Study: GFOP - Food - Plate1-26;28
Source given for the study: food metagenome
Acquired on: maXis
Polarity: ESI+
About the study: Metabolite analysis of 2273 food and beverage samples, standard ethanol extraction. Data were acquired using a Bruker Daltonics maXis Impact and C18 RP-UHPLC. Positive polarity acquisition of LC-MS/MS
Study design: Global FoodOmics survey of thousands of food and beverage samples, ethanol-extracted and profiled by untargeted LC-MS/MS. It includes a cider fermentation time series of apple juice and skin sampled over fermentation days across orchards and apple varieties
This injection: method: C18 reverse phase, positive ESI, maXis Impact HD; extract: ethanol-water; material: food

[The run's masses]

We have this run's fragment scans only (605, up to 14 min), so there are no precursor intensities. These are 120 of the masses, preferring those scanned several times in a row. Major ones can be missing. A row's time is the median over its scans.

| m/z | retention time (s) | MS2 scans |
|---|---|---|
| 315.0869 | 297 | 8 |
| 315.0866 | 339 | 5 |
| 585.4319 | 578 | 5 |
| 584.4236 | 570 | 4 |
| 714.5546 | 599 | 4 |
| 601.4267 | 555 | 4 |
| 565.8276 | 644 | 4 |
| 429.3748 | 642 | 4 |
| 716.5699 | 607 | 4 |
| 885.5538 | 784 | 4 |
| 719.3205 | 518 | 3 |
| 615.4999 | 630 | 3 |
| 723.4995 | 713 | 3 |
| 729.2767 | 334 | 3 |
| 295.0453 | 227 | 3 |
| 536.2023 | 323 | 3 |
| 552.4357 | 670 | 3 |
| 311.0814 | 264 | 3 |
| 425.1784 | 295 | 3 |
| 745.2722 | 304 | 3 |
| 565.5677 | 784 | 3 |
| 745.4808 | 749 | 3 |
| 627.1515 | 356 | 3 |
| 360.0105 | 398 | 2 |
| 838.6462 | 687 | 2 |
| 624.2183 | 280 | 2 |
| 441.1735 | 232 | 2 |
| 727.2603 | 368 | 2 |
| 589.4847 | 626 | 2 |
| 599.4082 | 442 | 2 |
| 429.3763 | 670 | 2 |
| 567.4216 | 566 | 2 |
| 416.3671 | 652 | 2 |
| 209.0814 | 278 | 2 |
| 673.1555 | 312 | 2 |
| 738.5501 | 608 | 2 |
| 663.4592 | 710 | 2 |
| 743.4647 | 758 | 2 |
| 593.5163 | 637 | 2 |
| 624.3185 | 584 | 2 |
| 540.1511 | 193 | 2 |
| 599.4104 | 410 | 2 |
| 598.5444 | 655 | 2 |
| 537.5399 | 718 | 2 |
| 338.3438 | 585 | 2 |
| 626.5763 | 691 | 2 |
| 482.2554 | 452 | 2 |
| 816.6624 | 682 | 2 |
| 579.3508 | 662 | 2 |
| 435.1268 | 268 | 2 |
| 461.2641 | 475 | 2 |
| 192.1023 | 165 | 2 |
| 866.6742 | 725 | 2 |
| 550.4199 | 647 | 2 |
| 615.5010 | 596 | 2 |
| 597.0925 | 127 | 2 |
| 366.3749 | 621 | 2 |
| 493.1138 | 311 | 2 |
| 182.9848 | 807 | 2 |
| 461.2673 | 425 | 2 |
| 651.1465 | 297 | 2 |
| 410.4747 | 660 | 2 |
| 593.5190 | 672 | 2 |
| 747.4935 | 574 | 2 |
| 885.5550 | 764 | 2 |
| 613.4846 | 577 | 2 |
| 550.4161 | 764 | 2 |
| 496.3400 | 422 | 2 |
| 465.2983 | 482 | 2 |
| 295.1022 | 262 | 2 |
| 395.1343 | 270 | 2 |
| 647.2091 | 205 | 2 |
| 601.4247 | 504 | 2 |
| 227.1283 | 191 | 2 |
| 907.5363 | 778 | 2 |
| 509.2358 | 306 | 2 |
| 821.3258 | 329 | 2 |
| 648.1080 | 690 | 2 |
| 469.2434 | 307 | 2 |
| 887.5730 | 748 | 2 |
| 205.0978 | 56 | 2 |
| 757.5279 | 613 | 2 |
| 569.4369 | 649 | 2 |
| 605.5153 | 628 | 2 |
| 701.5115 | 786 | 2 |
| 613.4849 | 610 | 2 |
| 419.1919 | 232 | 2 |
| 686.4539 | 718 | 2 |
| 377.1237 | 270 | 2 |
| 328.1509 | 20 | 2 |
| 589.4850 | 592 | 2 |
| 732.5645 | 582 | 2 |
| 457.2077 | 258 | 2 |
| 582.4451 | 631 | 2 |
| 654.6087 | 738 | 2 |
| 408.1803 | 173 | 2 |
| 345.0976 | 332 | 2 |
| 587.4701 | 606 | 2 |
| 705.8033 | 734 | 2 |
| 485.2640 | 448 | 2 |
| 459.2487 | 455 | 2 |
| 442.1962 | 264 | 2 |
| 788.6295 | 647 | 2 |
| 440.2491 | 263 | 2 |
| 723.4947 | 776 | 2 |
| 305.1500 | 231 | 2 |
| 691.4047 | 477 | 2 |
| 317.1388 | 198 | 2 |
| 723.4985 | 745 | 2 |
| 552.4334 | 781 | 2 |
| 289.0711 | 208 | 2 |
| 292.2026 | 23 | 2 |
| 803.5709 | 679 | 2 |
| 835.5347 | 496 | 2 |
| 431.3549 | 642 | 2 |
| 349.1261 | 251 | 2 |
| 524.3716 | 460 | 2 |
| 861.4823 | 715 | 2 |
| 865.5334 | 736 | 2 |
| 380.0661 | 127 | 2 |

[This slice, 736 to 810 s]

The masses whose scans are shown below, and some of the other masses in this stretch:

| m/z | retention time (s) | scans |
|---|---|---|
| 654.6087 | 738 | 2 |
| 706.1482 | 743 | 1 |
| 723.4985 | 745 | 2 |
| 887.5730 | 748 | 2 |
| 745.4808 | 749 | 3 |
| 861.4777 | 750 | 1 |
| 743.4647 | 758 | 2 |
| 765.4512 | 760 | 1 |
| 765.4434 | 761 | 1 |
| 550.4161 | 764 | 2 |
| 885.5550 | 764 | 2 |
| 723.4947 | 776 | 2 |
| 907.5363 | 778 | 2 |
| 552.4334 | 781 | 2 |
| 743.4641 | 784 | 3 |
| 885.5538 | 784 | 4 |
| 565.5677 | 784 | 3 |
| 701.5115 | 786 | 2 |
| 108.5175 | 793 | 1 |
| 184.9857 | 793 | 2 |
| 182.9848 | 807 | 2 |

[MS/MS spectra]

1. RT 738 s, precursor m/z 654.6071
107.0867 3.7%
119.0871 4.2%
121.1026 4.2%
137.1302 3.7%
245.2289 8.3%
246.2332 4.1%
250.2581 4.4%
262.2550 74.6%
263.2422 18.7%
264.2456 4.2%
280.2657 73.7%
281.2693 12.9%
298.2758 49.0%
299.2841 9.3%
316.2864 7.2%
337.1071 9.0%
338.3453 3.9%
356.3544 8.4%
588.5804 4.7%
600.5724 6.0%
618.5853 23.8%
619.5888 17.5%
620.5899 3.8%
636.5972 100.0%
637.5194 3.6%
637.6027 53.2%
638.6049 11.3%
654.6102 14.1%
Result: Neutral losses: H2O to 636.5972, 2 H2O to 618.5853. No confident formula. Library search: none.

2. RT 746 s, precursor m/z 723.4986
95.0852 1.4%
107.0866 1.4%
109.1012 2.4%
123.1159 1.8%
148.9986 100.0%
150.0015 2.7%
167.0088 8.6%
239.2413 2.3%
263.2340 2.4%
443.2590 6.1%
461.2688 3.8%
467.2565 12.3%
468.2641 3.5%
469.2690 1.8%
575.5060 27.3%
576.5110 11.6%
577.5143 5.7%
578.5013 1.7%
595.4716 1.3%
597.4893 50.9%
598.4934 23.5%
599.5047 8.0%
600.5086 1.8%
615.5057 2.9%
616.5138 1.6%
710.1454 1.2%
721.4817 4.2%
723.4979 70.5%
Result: Tentative composition C41H72O8P+. This ion alone may not settle the call.

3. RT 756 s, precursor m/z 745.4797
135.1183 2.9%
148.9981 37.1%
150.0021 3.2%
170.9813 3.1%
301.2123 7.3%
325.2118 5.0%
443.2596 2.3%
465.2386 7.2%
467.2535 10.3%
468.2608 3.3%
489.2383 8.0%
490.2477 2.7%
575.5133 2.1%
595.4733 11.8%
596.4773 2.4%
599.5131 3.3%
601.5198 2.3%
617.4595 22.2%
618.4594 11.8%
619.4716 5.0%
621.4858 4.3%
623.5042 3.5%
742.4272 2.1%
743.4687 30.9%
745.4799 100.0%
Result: Ion C41H71NaO8P+, likely [M+Na]+ of C41H71O8P; structure open. Class: Glycerophospholipids. A better scan would help confirm this.
Peak assignments:
148.9981: C2H7NaO4P+
170.9813: C4H5NaO4P+
465.2386: C23H39NaO6P+
467.2535: C23H41NaO6P+
489.2383: C25H39NaO6P+
595.4733: C39H63O4+
601.5198: C39H69O4+ loss of C2H2NaO4P
621.4858: C39H66NaO4+ loss of C2H5O4P
745.4799: C41H71NaO8P+ (precursor)

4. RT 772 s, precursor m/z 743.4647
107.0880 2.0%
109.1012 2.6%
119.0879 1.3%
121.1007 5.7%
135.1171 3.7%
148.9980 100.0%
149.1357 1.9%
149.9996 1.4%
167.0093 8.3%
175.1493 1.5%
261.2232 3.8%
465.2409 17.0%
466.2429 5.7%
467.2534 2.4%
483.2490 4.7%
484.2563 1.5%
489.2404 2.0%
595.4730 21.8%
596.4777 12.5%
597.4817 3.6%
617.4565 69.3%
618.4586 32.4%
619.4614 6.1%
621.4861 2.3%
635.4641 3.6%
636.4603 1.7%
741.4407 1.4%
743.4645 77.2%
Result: [M+Na]+ of C41H69O8P; a weak lead is CCC=CCC=CCC=CCCCCCCCC(=O)OCC(COP(=O)(O)OCC)OC(=O)CCCCCCCC=CCC=CCC=CCC or something close to it. Class: Glycerophospholipids.
Peak assignments:
121.1007: C9H13+
148.9980: C2H7NaO4P+
465.2409: C25H38O6P+
483.2490: C23H41NaO7P+
595.4730: C39H63O4+ loss of C2H6NaO4P
596.4777: C37H65NaO4+•
743.4645: C41H69NaO8P+ (precursor)

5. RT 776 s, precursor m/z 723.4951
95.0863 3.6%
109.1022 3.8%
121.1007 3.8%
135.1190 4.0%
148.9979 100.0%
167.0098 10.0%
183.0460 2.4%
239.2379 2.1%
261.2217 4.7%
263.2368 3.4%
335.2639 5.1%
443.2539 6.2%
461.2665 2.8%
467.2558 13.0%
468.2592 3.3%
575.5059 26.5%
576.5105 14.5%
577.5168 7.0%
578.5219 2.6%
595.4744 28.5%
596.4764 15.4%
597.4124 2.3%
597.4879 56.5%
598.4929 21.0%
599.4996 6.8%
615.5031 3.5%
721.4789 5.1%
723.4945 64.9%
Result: [M+Na]+ of C39H73O8P; a weak lead is CCCCCC=CCC=CCCCCCCCC(=O)OCC(COP(=O)(O)OCC)OC(=O)CCCCCCCCCCCCCCC or something close to it. Class: Glycerophospholipids.
Peak assignments:
148.9979: C2H7NaO4P+
261.2217: C18H29O+
443.2539: C21H41NaO6P+
597.4879: C32H70O7P+ loss of C7H3NaO
599.4996: C37H68NaO4+ loss of C2H5O4P
723.4945: C39H73NaO8P+ (precursor)

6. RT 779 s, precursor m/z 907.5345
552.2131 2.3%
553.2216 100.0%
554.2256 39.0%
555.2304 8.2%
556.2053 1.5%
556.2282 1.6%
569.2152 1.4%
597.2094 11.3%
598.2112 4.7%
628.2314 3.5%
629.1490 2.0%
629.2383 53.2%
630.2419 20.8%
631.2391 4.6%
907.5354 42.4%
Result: Tentative composition C55H72N4NaO6+.
Ranked candidates for C55H72N4O6 [M+Na]+:
0.12 Pheophytin-b, C=Cc1c(C)c2cc3nc(c4c5[nH]c(cc6nc(cc1[nH]2)C(C=O)=C6CC)c(C)c5C(=O)C4C(=O)OC)C(CCC(=O)OCC=C(C)CCCC(C)CCCC(C)CCCC(C)C)C3C
0.88 not listed
Peak assignments:
553.2216: C33H30N4NaO3+
597.2094: C34H30N4NaO5+
907.5354: C55H72N4NaO6+ (precursor)

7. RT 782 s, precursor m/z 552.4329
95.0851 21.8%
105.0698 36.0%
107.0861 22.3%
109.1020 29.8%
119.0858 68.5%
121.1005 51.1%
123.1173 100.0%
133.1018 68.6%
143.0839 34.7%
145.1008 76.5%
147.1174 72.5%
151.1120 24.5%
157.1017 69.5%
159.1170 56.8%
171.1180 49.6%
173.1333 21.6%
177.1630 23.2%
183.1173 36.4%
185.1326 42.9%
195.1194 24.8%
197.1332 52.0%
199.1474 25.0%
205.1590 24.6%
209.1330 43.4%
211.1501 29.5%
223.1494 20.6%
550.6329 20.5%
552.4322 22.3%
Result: Small ions: 159.1170 C12H15+, 157.1017 C12H13+, 151.1120 C10H15O+, 147.1174 C11H15+, 145.1008 C11H13+, 133.1018 C10H13+, 123.1173 C9H15+, 119.0858 C9H11+, 107.0861 C8H11+, 105.0698 C8H9+, 95.0851 C7H11+. No confident formula. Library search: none.

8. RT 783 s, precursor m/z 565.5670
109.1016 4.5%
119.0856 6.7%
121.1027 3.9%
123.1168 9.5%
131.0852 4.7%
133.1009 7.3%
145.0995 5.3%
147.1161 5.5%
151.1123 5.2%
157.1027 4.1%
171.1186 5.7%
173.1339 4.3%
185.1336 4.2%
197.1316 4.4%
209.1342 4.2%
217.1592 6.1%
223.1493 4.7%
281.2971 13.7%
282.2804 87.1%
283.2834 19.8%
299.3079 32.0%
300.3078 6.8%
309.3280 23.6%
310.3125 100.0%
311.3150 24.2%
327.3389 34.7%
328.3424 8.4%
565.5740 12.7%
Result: Tentative composition C36H73N2O2+. This spectrum alone may not be enough to confirm it.

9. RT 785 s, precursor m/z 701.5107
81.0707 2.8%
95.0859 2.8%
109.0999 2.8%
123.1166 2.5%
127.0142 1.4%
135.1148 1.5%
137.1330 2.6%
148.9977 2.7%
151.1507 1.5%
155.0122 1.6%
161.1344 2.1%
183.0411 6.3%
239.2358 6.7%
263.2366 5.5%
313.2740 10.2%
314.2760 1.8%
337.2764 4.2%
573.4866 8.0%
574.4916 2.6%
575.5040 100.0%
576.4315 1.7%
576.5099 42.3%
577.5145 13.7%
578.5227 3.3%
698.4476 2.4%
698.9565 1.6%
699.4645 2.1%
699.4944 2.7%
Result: [M+H]+ of C39H73O8P; a weak lead is 1-palmitoyl-2-linoleoyl-glycero-3-phosphoethanol, CCCCCC=CCC=CCCCCCCCC(=O)OC(COC(=O)CCCCCCCCCCCCCCC)COP(=O)(O)OCC or something close to it. Class: Glycerophospholipids.
Peak assignments:
183.0411: C5H12O5P+
263.2366: C18H31O+
313.2740: C19H37O3+
573.4866: C37H65O4+
575.5040: C37H67O4+ loss of C2H7O4P

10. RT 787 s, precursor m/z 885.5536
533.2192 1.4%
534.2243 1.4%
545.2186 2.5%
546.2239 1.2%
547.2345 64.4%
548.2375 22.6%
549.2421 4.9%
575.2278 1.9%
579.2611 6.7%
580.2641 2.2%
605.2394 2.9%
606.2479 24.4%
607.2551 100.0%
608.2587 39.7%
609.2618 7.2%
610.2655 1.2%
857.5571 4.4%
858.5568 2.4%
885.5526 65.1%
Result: Ion C55H73N4O6+, likely [M+H]+ of C55H72N4O6; structure open. Class: Tetrapyrroles and derivatives.
Peak assignments:
547.2345: C33H31N4O4+
579.2611: C34H35N4O5+
606.2479: C35H34N4O6+•
607.2551: C35H35N4O6+
857.5571: C54H73N4O5+ loss of CO
885.5526: C55H73N4O6+ (precursor)

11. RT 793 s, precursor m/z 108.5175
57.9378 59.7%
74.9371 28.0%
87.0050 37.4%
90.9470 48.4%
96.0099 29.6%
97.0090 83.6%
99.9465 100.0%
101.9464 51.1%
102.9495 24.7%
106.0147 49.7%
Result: Reads as inorganic or metal-containing ion. A better scan would help confirm this.

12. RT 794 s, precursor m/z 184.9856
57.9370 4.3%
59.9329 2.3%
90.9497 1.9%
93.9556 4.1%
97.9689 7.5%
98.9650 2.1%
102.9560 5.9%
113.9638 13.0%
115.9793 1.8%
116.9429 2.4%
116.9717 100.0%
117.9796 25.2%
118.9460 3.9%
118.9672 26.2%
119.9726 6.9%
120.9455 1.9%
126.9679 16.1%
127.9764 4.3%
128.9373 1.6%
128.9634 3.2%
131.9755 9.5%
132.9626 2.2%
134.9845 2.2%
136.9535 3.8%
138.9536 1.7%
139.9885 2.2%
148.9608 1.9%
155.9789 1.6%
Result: Reads as inorganic or metal-containing ion.

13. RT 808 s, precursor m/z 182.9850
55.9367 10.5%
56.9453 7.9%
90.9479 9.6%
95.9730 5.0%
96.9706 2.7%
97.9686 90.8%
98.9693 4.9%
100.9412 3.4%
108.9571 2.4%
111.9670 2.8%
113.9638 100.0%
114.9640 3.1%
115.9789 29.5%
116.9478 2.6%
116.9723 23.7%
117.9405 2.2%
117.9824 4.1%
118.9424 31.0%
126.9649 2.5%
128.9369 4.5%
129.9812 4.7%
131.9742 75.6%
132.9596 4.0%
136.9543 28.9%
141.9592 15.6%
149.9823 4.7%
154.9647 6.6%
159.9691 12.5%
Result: Reads as inorganic or metal-containing ion.

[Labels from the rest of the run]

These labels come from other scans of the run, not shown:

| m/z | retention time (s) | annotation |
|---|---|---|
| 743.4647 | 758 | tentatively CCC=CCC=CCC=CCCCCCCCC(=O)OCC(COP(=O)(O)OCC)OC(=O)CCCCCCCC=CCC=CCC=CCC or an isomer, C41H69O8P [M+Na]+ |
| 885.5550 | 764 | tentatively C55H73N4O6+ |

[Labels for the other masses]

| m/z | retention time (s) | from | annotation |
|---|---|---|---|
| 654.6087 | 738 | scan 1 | no label |
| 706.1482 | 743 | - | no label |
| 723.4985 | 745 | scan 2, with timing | probably [M+H]+ of the molecule that gives 745.4808 (C41H71O8P) |
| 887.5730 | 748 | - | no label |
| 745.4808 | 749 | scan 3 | probably C41H71O8P [M+Na]+ |
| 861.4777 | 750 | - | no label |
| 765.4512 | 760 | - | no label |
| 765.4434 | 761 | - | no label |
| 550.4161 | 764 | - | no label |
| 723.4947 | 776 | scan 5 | tentatively CCCCCC=CCC=CCCCCCCCC(=O)OCC(COP(=O)(O)OCC)OC(=O)CCCCCCCCCCCCCCC or an isomer, C39H73O8P [M+Na]+ |
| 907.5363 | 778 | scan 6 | tentatively C55H72N4NaO6+ |
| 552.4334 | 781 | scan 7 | no label |
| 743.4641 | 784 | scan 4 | tentatively CCC=CCC=CCC=CCCCCCCCC(=O)OCC(COP(=O)(O)OCC)OC(=O)CCCCCCCC=CCC=CCC=CCC or an isomer, C41H69O8P [M+Na]+ |
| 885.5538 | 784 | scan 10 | probably C55H72N4O6 [M+H]+ |
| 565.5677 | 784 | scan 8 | tentatively C36H73N2O2+ |
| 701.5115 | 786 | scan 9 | tentatively 1-palmitoyl-2-linoleoyl-glycero-3-phosphoethanol or an isomer, C39H73O8P [M+H]+ |
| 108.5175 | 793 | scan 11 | probably an inorganic or metal-containing ion |
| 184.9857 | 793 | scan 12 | probably an inorganic or metal-containing ion |
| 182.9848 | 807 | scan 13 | probably an inorganic or metal-containing ion |

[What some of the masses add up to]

- At 749 s, 2 masses probably come from one molecule, C41H71O8P: 745.4808 [M+Na]+ and 723.4985 [M+H]+.